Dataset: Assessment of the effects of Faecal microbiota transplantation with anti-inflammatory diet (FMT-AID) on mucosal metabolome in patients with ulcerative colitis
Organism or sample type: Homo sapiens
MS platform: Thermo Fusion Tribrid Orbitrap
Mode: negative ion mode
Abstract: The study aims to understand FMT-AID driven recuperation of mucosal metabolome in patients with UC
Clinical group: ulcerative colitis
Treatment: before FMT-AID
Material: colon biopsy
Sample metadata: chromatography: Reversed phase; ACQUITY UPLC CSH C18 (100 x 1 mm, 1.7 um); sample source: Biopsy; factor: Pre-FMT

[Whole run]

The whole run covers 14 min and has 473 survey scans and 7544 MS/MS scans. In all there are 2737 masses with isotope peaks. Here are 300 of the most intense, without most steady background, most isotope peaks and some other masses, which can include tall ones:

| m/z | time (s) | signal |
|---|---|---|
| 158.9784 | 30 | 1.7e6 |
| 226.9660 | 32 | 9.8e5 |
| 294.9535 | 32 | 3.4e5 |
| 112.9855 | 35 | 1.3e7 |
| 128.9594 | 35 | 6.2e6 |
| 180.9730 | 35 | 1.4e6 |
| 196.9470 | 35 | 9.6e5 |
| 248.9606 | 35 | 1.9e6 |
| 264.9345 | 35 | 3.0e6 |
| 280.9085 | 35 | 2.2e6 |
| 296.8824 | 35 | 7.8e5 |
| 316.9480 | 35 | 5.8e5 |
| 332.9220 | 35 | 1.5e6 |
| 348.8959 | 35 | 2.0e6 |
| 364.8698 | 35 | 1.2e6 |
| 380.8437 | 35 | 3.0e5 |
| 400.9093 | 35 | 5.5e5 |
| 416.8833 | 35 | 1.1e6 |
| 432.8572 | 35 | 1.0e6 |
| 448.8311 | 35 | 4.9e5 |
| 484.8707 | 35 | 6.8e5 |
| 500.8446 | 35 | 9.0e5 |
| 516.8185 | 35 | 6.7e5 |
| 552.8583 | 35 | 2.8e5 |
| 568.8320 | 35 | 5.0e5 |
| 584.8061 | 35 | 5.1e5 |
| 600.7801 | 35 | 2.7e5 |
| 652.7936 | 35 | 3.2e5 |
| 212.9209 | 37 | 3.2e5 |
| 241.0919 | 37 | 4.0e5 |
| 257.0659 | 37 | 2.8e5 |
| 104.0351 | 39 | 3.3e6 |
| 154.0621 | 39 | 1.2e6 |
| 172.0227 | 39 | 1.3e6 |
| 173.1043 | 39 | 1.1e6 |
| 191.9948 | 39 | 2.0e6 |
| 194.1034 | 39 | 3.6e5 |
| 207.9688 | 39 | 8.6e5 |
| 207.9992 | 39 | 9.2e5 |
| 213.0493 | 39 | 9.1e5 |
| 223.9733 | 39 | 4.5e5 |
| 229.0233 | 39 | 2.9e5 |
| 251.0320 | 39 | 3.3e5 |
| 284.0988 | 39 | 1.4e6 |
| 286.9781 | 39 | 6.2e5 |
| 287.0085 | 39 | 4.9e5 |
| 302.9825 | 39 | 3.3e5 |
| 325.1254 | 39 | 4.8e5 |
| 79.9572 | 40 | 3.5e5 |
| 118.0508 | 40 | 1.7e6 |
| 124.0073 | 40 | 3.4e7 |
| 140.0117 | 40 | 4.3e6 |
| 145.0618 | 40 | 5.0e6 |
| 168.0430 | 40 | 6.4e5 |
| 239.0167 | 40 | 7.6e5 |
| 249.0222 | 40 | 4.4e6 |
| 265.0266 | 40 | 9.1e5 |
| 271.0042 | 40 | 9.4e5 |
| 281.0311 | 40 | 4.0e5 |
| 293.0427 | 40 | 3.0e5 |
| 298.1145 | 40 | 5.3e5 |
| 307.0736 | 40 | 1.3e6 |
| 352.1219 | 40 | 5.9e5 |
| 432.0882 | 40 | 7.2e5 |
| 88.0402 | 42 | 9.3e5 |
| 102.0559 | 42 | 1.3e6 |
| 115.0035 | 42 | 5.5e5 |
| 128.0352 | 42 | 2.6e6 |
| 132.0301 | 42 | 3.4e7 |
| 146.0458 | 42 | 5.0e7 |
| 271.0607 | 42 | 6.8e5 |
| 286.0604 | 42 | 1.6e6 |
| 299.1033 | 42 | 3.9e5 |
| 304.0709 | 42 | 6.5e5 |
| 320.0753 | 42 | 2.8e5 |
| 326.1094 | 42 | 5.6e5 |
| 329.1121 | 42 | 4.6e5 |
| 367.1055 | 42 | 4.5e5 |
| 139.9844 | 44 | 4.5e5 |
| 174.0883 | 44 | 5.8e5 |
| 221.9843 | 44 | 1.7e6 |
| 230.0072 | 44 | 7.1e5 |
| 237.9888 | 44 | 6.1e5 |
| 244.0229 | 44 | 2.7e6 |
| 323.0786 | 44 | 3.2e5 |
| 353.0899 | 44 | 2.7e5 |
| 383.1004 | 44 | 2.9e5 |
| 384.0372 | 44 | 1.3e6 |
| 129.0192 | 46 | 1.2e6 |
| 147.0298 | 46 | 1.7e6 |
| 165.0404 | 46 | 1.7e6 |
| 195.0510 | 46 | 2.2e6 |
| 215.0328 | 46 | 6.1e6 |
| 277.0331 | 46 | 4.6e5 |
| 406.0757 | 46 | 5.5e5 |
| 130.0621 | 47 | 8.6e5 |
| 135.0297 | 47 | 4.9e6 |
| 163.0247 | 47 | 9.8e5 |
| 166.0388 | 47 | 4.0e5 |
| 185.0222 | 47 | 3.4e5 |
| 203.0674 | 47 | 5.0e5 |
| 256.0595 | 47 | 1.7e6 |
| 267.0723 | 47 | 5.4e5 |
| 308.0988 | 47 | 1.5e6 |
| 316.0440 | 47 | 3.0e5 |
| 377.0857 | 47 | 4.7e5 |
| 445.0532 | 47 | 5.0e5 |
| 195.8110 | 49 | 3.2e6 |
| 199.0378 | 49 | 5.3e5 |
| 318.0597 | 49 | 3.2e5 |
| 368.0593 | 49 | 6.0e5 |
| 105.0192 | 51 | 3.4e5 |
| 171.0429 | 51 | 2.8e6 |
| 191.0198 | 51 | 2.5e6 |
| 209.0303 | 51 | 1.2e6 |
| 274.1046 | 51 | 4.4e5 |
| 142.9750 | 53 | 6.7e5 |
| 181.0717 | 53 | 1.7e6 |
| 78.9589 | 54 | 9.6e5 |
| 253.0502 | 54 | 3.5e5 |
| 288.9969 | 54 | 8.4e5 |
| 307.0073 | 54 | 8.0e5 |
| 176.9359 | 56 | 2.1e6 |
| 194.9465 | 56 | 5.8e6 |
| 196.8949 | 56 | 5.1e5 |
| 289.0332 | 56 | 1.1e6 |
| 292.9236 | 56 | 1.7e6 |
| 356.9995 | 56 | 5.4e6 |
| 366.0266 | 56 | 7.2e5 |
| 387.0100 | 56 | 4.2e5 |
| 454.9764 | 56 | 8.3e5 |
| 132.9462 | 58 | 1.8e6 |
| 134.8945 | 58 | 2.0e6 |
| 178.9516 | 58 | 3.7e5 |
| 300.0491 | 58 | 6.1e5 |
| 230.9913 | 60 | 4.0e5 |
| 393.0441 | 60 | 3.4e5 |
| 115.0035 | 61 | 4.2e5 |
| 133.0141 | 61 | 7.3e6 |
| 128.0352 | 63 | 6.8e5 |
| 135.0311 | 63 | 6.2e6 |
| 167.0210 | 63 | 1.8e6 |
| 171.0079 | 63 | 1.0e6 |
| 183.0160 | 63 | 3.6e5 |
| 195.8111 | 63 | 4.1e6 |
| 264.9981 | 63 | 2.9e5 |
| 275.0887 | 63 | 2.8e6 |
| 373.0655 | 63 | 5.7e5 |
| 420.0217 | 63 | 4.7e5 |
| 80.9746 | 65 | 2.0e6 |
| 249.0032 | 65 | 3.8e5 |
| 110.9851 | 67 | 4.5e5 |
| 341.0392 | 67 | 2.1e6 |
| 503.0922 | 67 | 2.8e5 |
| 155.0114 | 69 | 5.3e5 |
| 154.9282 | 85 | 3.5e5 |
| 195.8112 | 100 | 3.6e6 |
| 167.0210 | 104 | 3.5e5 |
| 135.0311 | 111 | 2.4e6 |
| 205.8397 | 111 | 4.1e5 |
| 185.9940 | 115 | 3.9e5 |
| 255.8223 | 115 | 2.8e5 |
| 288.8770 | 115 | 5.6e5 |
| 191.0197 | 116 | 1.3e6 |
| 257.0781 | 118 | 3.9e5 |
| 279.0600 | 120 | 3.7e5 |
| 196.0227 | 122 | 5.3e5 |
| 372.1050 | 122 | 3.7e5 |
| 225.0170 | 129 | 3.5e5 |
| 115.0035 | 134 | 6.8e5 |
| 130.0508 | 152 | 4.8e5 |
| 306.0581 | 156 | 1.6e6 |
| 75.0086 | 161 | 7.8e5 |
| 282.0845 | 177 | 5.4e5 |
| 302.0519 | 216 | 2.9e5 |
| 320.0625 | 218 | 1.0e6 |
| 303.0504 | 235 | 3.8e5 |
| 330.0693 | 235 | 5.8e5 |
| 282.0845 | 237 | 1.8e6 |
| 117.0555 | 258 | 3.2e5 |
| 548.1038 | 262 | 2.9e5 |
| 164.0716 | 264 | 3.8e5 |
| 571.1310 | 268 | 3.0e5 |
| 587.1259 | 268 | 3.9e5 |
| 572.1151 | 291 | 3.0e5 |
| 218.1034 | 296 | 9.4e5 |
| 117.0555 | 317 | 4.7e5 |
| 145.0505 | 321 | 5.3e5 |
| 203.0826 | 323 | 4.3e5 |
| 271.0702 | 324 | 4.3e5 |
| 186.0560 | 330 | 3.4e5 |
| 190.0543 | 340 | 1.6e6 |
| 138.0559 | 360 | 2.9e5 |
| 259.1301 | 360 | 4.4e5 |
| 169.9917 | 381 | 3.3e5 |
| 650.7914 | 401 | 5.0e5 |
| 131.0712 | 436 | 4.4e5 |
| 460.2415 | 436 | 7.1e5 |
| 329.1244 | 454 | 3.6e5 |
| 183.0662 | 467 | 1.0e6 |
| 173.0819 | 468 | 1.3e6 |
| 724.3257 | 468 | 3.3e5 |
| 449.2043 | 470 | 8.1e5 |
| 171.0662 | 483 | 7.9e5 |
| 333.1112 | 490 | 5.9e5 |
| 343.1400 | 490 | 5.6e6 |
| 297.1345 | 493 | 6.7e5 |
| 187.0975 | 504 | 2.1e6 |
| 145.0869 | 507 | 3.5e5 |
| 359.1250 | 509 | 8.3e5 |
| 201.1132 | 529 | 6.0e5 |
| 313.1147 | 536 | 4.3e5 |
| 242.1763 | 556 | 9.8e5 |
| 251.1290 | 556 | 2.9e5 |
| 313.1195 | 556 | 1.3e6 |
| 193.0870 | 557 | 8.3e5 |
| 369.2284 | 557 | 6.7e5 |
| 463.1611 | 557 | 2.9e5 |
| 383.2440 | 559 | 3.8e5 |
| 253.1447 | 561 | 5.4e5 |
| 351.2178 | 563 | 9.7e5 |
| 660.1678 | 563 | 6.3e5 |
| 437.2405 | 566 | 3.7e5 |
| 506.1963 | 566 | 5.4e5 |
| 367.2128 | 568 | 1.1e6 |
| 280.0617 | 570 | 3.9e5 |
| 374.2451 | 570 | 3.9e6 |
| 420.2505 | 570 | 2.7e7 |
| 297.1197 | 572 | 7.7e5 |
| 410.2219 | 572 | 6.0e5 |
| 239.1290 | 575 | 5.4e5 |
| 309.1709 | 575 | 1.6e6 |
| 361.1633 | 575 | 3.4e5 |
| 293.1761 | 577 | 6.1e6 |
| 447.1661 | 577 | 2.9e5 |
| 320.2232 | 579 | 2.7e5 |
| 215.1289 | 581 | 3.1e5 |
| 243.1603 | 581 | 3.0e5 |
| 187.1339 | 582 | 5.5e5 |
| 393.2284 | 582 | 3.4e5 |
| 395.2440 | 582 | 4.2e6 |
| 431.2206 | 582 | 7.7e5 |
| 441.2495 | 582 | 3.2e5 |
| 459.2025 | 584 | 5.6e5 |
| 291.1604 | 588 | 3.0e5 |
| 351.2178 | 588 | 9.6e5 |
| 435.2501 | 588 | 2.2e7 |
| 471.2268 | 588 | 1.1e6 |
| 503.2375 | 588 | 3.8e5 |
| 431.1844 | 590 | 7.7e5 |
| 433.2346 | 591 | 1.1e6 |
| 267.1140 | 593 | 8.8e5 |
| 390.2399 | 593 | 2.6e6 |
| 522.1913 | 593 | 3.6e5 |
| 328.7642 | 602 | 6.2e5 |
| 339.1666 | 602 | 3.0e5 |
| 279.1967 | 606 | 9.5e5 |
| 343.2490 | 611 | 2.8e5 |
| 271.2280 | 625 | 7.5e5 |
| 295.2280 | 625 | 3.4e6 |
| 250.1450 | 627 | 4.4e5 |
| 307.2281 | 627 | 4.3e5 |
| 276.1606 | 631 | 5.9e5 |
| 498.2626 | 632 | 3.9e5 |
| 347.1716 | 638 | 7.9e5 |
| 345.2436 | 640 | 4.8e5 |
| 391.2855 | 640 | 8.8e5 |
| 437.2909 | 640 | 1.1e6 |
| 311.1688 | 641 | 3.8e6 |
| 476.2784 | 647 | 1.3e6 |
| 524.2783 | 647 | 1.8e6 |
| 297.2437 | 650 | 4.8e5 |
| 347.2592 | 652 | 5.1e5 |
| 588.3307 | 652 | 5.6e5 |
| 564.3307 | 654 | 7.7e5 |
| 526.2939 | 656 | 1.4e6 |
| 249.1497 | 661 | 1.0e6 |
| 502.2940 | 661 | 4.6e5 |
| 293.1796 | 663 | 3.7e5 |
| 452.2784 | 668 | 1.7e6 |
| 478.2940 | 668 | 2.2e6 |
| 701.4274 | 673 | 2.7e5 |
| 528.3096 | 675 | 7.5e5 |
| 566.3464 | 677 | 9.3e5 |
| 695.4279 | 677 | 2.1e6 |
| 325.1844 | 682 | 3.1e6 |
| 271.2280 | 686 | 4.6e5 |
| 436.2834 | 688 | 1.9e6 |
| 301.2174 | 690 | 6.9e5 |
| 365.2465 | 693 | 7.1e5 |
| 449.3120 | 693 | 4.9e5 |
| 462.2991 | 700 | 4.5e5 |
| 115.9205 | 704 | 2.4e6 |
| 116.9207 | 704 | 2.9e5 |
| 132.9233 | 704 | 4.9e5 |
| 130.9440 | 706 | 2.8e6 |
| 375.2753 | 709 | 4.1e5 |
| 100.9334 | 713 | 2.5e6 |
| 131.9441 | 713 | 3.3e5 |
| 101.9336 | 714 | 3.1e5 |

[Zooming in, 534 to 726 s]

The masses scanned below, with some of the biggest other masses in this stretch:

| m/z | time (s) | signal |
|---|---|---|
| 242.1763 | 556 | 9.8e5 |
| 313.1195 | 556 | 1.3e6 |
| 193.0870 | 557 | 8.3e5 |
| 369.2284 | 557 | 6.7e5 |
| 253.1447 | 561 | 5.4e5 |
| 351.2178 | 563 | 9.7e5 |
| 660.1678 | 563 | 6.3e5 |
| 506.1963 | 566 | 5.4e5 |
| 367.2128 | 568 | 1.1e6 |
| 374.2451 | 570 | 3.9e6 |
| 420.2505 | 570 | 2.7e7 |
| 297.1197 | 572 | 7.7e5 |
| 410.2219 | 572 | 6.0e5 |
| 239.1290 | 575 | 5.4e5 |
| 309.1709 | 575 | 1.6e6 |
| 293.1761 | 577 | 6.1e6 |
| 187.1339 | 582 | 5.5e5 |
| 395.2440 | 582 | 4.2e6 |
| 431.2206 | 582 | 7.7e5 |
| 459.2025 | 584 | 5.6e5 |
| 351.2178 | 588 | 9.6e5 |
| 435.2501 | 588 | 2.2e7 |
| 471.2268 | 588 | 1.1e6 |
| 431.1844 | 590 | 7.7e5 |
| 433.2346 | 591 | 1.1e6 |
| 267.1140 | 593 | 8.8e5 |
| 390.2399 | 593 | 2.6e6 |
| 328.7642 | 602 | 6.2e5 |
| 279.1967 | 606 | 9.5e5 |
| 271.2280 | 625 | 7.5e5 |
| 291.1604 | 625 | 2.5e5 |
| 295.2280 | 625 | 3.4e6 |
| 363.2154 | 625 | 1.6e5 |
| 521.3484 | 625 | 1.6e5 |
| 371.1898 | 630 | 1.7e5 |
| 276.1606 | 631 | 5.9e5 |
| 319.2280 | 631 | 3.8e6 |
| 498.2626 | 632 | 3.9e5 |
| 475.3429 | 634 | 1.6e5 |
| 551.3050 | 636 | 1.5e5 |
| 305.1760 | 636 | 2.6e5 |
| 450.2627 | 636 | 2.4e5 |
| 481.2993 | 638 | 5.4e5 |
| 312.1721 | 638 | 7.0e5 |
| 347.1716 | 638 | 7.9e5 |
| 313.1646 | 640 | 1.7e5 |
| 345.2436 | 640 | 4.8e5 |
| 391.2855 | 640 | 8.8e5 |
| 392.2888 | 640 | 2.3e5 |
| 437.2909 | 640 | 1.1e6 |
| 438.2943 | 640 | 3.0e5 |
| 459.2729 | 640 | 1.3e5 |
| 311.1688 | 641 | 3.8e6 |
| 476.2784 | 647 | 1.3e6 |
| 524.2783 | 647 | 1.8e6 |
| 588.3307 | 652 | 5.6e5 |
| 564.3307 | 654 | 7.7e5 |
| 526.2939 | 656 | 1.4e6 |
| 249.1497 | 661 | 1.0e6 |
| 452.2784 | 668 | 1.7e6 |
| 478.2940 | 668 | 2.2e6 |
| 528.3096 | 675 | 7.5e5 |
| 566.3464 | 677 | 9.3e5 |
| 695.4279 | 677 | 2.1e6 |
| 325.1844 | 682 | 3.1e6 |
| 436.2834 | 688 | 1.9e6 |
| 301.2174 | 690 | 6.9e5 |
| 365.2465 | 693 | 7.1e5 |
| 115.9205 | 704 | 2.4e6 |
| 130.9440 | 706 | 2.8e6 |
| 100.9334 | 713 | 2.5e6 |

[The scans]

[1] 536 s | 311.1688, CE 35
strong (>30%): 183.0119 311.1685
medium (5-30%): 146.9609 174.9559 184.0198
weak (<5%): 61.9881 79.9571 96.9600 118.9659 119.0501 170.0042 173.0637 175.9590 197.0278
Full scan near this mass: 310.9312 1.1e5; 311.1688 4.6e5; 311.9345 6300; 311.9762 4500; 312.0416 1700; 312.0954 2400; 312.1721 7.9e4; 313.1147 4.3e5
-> Ion C17H27O3S-, likely [M-H]- of C17H28O3S; structure open. Likely class: Benzene and substituted derivatives.
Peaks:
  183.0119 C8H7O3S-
  184.0198 C8H8O3S-•
  311.1685 C17H27O3S- (precursor)
Ranked candidates for C17H28O3S [M-H]-:
  4-undecan-3-ylbenzenesulfonic acid, CCCCCCCCC(CC)c1ccc(S(=O)(=O)O)cc1, p=0.12
  4-undecan-6-ylbenzenesulfonic acid, CCCCCC(CCCCC)c1ccc(S(=O)(=O)O)cc1, p=0.11
  4-undecan-2-ylbenzenesulfonic acid, CCCCCCCCCC(C)c1ccc(S(=O)(=O)O)cc1, p=0.06
  C11-LAS, CCCCCCC(CCCC)c1ccc(S(=O)(=O)O)cc1, p=0.05
  something else, p=0.66

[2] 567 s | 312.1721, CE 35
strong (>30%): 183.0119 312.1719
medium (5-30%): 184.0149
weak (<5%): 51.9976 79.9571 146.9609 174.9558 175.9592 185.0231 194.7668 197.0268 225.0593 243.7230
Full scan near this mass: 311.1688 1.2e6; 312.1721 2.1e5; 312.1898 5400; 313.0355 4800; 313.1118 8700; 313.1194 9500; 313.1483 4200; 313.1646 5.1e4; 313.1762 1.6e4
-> Ion C17H27O3S-, likely [M-H]- of C17H28O3S; structure open. Likely class: Benzene and substituted derivatives. What was isolated is the M+1 isotope of that ion.

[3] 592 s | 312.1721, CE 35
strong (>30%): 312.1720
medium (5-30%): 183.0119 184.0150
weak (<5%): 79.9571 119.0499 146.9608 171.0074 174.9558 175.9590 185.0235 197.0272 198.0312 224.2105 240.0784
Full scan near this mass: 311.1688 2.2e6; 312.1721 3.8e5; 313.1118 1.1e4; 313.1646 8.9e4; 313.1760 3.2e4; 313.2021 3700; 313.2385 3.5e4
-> Ion C17H27O3S-, likely [M-H]- of C17H28O3S; structure open. Likely class: Benzene and substituted derivatives. What was isolated is the M+1 isotope of that ion.

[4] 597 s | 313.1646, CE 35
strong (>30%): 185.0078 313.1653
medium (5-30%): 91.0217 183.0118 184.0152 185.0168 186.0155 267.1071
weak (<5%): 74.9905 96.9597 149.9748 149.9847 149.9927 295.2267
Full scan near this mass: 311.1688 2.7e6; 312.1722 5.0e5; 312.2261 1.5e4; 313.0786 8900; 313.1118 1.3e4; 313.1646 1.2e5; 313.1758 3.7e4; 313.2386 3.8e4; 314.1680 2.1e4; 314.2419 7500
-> Tentative composition C17H27O3S-. What was isolated is the M+2 isotope of that ion.

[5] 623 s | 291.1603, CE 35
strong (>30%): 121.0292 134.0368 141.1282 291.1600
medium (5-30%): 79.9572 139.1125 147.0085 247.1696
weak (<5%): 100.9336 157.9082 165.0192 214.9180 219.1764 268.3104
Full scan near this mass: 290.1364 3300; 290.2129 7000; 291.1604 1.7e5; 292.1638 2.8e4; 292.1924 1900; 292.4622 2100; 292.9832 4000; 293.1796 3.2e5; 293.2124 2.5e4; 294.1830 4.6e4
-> The ion is C17H23O4-. Likely class: Benzene and substituted derivatives.
Peaks:
  121.0292 C7H5O2-
  134.0368 C8H6O2-•
  139.1125 C9H15O-
  141.1282 C9H17O-
  165.0192 C8H5O4-
  247.1696 C16H23O2- (CO2 lost)
  291.1600 C17H23O4- (precursor)

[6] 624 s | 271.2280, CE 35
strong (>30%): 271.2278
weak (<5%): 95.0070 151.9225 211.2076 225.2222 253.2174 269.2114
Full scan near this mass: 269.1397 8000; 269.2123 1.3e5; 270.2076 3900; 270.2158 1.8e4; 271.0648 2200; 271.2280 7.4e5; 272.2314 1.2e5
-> The ion is C16H31O3-. Likely class: Fatty Acyls.
Peaks:
  225.2222 C15H29O- (CH2O2 lost)
  253.2174 C16H29O2- (H2O lost)
  271.2278 C16H31O3- (precursor)

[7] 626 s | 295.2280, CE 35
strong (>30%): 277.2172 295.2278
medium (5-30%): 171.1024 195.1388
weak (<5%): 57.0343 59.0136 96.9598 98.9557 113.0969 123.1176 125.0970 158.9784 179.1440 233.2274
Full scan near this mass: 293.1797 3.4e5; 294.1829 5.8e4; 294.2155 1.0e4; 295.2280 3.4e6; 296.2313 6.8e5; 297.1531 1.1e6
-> The ion is C18H31O3-. Likely class: Fatty Acyls.
Peaks:
  59.0136 C2H3O2-
  171.1024 C9H15O3-
  195.1388 C12H19O2-
  277.2172 C18H29O2- (H2O lost)
  295.2278 C18H31O3- (precursor)

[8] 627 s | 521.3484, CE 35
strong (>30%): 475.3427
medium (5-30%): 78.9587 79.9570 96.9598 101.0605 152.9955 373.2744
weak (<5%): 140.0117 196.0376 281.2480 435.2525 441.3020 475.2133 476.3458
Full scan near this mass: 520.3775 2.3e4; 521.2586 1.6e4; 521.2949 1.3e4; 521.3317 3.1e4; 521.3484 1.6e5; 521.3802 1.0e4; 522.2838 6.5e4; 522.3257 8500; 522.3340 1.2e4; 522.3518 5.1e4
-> Tentative composition C30H49O7-.
Peaks:
  101.0605 C5H9O2-
  373.2744 C24H37O3-
  475.3427 C29H47O5- (CH2O2 lost)

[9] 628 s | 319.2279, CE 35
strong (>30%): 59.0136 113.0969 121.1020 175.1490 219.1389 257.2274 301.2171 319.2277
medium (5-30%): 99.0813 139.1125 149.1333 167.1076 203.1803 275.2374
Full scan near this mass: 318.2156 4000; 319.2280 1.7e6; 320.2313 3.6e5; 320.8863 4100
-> FA 20:4;O, C20H32O3, [M-H]- (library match). Belongs to fatty acid.
Peaks:
  59.0136 C2H3O2-
  99.0813 C6H11O-
  113.0969 C7H13O-
  121.1020 C9H13-
  139.1125 C9H15O-
  149.1333 C11H17-
  167.1076 C10H15O2-
  175.1490 C13H19-
  203.1803 C15H23-
  219.1389 C14H19O2-
  257.2274 C19H29- (CH2O3 lost)
  275.2374 C19H31O- (CO2 lost)
  301.2171 C20H29O2- (H2O lost)
  319.2277 C20H31O3- (precursor)

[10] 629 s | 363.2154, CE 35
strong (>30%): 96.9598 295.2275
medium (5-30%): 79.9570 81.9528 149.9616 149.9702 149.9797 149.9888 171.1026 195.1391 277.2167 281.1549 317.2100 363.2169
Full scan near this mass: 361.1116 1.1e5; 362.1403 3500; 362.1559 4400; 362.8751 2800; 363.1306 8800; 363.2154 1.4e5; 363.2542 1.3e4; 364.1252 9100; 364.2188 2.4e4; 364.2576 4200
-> The ion is C19H32NaO5-. Likely class: Fatty Acyls. This ion alone may not settle the call.
Peaks:
  171.1026 C9H15O3-
  195.1391 C12H19O2-
  277.2167 C18H29O2- (CH3NaO3 lost)
  295.2275 C18H31O3- (CHNaO2 lost)
  317.2100 C18H30NaO3- (CH2O2 lost)
  363.2169 C19H32NaO5- (precursor)

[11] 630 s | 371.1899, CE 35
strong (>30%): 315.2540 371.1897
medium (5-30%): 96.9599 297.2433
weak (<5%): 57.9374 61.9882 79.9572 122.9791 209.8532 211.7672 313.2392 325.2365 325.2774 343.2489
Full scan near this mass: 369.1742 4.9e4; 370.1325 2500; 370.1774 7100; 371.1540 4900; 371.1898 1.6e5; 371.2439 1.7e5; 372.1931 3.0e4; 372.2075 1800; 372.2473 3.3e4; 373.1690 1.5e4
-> The ion is C19H31O5S-. This ion alone may not settle the call. The spectrum may be mixed.

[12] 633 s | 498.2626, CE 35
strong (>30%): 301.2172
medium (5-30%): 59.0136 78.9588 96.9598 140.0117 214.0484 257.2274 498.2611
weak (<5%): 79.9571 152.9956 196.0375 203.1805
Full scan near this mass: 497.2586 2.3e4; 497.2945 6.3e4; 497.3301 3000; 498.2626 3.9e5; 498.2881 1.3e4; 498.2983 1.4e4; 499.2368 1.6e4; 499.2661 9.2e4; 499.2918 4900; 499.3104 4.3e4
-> lysophosphatidylethanolamine; LPE 20:5; C25H42NO7P; [M-H]-.
Peaks:
  59.0136 C2H3O2-
  78.9588 O3P-
  140.0117 C2H7NO4P-
  214.0484 C5H13NO6P-
  257.2274 C19H29-
  301.2172 C20H29O2-
  498.2611 C25H41NO7P- (precursor)

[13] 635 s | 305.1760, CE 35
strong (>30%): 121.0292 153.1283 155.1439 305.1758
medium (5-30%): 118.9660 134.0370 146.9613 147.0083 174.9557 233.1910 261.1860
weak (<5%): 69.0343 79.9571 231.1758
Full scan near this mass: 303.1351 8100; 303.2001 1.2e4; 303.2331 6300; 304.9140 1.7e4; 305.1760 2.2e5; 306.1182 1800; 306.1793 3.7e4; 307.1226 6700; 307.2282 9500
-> C18H26O4, [M-H]-: Decyl hydrogen phthalate or an isomer (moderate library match). C(=O)(OCCCCCCCCCC)c1ccccc1C(=O)O The spectrum does not place double bonds or branches. Class: Benzene and substituted derivatives.
Peaks:
  121.0292 C7H5O2-
  134.0370 C8H6O2-•
  153.1283 C10H17O-
  155.1439 C10H19O-
  231.1758 C16H23O- (C2H2O3 lost)
  305.1758 C18H25O4- (precursor)

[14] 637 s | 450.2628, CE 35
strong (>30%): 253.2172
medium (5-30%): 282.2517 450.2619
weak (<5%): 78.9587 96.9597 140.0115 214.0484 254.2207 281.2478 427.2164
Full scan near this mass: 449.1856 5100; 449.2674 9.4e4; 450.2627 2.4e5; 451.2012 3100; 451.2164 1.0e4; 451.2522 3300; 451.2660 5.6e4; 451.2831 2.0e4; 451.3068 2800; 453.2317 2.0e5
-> lysophosphatidylethanolamine; LPE 16:1; C21H42NO7P; [M-H]-.
Peaks:
  78.9587 O3P-
  253.2172 C16H29O2-
  450.2619 C21H41NO7P- (precursor)

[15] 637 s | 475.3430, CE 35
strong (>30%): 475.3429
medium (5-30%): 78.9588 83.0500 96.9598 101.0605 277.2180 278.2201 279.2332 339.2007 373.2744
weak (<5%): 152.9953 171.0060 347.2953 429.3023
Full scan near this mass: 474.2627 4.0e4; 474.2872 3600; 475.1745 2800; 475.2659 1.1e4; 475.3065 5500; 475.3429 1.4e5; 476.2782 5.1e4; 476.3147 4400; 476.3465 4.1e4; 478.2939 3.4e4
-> The ion is C29H47O5-.
Peaks:
  83.0500 C5H7O-
  101.0605 C5H9O2-
  279.2332 C18H31O2-
  347.2953 C23H39O2-
  373.2744 C24H37O3-
  475.3429 C29H47O5- (precursor)

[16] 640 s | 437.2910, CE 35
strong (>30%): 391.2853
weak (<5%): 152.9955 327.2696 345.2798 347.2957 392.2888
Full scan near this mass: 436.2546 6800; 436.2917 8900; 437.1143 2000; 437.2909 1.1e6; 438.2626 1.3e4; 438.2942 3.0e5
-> The ion is C25H41O6-. Likely class: Steroids and steroid derivatives.
Peaks:
  391.2853 C24H39O4- (CH2O2 lost)

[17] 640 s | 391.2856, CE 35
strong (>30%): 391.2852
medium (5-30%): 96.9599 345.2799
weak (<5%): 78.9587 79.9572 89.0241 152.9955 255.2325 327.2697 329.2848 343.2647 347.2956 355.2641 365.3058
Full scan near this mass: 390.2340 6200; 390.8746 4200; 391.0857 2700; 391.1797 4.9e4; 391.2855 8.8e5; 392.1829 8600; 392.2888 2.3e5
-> Elutes with scan 16, and together they fit one molecule, C24H40O4, as [M+HCOO]- there and [M-H]- here. So this ion is probably C24H39O4-.
Peaks:
  89.0241 C3H5O3-
  255.2325 C16H31O2-
  327.2697 C23H35O- (CH2O2 + H2O lost)
  329.2848 C23H37O- (CH2O3 lost)
  343.2647 C23H35O2- (CH4O2 lost)
  345.2799 C23H37O2- (CH2O2 lost)
  347.2956 C23H39O2- (CO2 lost)
  355.2641 C24H35O2- (2 H2O lost)
  391.2852 C24H39O4- (precursor)

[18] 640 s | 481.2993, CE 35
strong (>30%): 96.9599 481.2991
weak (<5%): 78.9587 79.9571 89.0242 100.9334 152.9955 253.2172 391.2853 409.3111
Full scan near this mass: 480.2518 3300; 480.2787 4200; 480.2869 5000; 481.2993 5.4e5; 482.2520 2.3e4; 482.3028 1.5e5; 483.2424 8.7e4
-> Ion C27H45O5S-, likely [M-H]- of C27H46O5S; structure open. Likely class: Steroids and steroid derivatives.
Peaks:
  96.9599 HO4S-
  481.2991 C27H45O5S- (precursor)
Ranked candidates for C27H46O5S [M-H]-:
  larsucosterol, CC(CCCC(C)(C)O)C1CCC2C3CC=C4CC(OS(=O)(=O)O)CCC4(C)C3CCC12C, p=0.45
  CC(C)CCCC(C)C1CCC2C3CC4OC45CC(OS(=O)(=O)O)CCC5(C)C3CCC12C, p=0.07
  hydroxycholesterol 3-sulfate, CC(C)C(O)CCC(C)C1CCC2C3CC=C4CC(OS(=O)(=O)O)CCC4(C)C3CCC12C, p=0.05
  hydroxycholesterol 24-sulfate, CC(C)C(CCC(C)C1CCC2C3CC=C4CC(O)CCC4(C)C3CCC12C)OS(=O)(=O)O, p=0.04
  CC(C)CCCC(C)C1CCC2C3C(O)C=C4CC(OS(=O)(=O)O)CCC4(C)C3CCC12C, p=0.04
  something else, p=0.35

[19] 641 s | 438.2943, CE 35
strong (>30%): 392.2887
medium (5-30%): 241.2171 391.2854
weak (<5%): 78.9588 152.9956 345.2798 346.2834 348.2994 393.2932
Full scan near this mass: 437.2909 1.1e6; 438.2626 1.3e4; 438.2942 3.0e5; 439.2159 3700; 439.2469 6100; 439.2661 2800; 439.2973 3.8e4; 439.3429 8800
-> The ion is C25H41O6-. What was isolated is the M+1 isotope of that ion.

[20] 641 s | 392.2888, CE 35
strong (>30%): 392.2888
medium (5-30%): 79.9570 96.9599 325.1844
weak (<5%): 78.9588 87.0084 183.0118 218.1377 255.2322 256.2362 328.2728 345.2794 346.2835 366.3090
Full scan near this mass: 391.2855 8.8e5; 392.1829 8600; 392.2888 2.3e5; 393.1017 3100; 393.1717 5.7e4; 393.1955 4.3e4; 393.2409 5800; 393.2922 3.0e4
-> The ion is C24H39O4-. What was isolated is the M+1 isotope of that ion.

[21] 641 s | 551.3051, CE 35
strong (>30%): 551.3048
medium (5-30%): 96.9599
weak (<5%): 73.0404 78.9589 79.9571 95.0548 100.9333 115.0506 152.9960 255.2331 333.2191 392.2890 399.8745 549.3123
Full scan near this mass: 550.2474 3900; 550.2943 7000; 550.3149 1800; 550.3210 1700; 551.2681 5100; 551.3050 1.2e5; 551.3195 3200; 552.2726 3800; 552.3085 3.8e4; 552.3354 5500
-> Tentative composition C30H47O7S-. A better scan would help confirm this.

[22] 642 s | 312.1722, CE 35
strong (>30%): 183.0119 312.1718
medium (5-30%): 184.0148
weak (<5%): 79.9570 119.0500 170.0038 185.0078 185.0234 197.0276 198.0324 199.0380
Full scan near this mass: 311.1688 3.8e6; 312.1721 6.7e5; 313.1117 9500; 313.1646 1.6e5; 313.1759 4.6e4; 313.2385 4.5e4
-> Ion C17H27O3S-, likely [M-H]- of C17H28O3S; structure open. Likely class: Benzene and substituted derivatives. What was isolated is the M+1 isotope of that ion.

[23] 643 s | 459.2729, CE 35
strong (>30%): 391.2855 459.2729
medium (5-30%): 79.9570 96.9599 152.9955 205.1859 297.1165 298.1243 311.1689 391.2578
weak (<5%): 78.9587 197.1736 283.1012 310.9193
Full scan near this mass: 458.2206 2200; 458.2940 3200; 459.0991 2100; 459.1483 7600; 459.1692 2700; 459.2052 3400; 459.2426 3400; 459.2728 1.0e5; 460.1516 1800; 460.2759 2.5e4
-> Comes out with scan 16, and together they fit one molecule, C24H40O4, as [M+HCOO]- there and [M-H+HCOONa]- here. That would make the ion C25H40NaO6-.
Peaks:
  391.2855 C24H39O4- (CHNaO2 lost)
  459.2729 C25H40NaO6- (precursor)

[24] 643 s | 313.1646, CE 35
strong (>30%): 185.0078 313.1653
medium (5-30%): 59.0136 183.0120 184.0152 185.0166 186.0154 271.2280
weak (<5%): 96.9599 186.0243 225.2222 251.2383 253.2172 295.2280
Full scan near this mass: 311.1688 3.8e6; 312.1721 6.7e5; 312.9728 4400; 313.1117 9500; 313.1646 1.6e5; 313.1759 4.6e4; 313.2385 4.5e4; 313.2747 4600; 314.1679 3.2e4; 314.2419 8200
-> Tentative composition C17H27O3S-. What was isolated is the M+2 isotope of that ion.

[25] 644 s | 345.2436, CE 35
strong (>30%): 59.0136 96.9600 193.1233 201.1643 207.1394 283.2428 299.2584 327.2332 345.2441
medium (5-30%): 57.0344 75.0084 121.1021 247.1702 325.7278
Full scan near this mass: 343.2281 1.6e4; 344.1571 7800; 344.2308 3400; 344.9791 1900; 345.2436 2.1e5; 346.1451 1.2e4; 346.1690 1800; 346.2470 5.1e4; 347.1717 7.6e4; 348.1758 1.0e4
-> Ion C22H33O3-, likely [M-H]- of C22H34O3; structure open. Likely class: Fatty Acyls.
Peaks:
  57.0344 C3H5O-
  59.0136 C2H3O2-
  75.0084 C2H3O3-
  121.1021 C9H13-
  193.1233 C12H17O2-
  201.1643 C15H21-
  207.1394 C13H19O2-
  247.1702 C16H23O2- (C6H10O lost)
  283.2428 C21H31- (CH2O3 lost)
  327.2332 C22H31O2- (H2O lost)
  345.2441 C22H33O3- (precursor)

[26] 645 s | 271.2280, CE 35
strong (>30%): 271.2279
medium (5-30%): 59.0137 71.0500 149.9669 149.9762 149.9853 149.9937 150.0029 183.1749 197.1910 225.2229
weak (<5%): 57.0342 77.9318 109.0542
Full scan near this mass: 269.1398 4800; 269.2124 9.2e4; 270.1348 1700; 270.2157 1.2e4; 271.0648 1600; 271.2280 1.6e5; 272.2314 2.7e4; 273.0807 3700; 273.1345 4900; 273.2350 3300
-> The ion is C16H31O3-. Likely class: Fatty Acyls.
Peaks:
  57.0342 C3H5O-
  59.0137 C2H3O2-
  71.0500 C4H7O-
  183.1749 C12H23O- (C4H8O2 lost)
  197.1910 C13H25O- (C3H6O2 lost)
  225.2229 C15H29O- (CH2O2 lost)
  271.2279 C16H31O3- (precursor)

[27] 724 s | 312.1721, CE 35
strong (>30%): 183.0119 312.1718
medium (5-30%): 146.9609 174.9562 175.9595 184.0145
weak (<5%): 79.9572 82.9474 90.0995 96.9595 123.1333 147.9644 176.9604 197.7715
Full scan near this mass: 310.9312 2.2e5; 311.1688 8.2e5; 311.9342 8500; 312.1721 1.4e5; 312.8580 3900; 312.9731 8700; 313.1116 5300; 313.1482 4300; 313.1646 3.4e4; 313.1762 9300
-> The ion is C17H27O3S-. What was isolated is the M+1 isotope of that ion.

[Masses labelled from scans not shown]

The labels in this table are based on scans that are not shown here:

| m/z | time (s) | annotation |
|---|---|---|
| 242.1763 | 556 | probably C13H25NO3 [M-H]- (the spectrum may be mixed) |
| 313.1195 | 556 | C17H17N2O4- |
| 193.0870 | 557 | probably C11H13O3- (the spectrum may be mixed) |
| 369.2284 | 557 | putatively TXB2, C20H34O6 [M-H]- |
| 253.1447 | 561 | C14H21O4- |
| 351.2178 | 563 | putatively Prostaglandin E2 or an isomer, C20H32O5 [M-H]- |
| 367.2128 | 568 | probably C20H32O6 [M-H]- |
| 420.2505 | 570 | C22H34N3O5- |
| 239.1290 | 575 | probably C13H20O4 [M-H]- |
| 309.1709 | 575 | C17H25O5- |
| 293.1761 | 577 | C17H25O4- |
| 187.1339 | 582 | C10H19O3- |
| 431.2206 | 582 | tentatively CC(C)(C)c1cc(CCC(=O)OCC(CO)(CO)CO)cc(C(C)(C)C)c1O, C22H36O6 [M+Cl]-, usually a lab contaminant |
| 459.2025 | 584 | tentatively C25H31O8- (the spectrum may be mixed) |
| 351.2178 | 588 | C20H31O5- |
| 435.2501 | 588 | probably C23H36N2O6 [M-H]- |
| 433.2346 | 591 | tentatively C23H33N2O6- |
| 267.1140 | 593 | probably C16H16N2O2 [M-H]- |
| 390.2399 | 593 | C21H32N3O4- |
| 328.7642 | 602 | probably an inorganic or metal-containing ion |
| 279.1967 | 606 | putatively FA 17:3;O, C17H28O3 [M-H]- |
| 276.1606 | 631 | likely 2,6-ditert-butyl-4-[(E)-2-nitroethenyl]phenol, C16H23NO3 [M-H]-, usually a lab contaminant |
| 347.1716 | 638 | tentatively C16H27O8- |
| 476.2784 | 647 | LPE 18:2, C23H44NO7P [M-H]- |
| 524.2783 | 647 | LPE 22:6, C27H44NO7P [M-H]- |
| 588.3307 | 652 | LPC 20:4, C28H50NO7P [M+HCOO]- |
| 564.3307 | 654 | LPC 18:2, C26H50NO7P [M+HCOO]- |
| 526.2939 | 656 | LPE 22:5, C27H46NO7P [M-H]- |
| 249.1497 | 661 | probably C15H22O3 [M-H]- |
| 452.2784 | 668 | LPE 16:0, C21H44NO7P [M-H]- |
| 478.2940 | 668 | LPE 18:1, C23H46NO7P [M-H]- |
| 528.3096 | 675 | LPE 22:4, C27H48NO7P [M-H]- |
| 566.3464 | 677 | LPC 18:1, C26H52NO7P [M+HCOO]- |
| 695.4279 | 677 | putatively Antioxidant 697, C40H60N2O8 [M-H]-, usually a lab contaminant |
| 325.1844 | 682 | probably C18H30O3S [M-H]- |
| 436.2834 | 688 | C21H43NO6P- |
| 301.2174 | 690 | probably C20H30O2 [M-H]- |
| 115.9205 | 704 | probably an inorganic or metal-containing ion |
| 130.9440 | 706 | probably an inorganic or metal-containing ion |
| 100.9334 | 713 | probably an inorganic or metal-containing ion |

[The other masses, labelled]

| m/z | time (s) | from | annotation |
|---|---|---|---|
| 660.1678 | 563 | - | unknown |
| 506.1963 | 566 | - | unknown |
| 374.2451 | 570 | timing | probably [M-H]- of the molecule that gives 420.2505 (C21H33N3O3) |
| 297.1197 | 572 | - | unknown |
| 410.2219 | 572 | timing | probably [M+Cl]- of the molecule that gives 420.2505 (C21H33N3O3) |
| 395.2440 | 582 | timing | probably [M-H]- of the molecule that gives 431.2206 (C22H36O6), usually a lab contaminant |
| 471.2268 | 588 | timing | probably [M+Cl]- of the molecule that gives 435.2501 (C23H36N2O6) |
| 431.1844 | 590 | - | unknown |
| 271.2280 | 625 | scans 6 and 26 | C16H31O3- |
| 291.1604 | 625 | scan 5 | C17H23O4- |
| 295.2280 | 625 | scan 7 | C18H31O3- |
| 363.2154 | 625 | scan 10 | probably C19H32NaO5- |
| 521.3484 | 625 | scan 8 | tentatively C30H49O7- |
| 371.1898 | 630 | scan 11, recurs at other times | probably C19H31O5S- (the spectrum may be mixed) (perhaps background, or a peak's tail) |
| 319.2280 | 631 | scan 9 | putatively FA 20:4;O, C20H32O3 [M-H]- |
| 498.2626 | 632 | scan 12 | LPE 20:5, C25H42NO7P [M-H]- |
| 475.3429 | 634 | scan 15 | C29H47O5- |
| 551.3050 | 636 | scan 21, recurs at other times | tentatively C30H47O7S- (perhaps background, or a peak's tail) |
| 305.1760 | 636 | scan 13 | tentatively Decyl hydrogen phthalate or an isomer, C18H26O4 [M-H]-, usually a lab contaminant |
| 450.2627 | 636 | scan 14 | LPE 16:1, C21H42NO7P [M-H]- |
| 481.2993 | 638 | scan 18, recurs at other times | probably C27H46O5S [M-H]- (perhaps background, or a peak's tail) |
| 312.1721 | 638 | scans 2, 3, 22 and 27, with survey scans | probably an isotope peak of 311.1688 |
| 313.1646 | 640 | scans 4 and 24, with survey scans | probably an isotope peak of 311.1688 |
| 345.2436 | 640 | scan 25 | probably C22H34O3 [M-H]- |
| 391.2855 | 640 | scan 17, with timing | probably [M-H]- of the molecule that gives 437.2909 (C24H40O4) |
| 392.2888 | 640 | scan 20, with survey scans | probably an isotope peak of 391.2855 |
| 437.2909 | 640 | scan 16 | C25H41O6-, which with 391.2855 and 459.2729 fits [M+HCOO]- of C24H40O4 |
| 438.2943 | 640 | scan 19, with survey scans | probably an isotope peak of 437.2909 |
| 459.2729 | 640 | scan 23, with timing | probably [M-H+HCOONa]- of the molecule that gives 437.2909 (C24H40O4) |
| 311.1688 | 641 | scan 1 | probably C17H28O3S [M-H]- |
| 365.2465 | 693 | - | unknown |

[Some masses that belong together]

- At 570 s, 3 masses probably come from one molecule, C21H33N3O3: 420.2505 [M+HCOO]-, 374.2451 [M-H]- and 410.2219 [M+Cl]-.
- At 582 s, 2 masses probably come from one molecule, tentatively CC(C)(C)c1cc(CCC(=O)OCC(CO)(CO)CO)cc(C(C)(C)C)c1O (C22H36O6), usually a lab contaminant: 431.2206 [M+Cl]- and 395.2440 [M-H]-.
- At 588 s, 2 masses probably come from one molecule, C23H36N2O6: 435.2501 [M-H]- and 471.2268 [M+Cl]-.
- At 640 s, 3 masses probably come from one molecule, C24H40O4: 437.2909 [M+HCOO]-, 391.2855 [M-H]- and 459.2729 [M-H+HCOONa]-.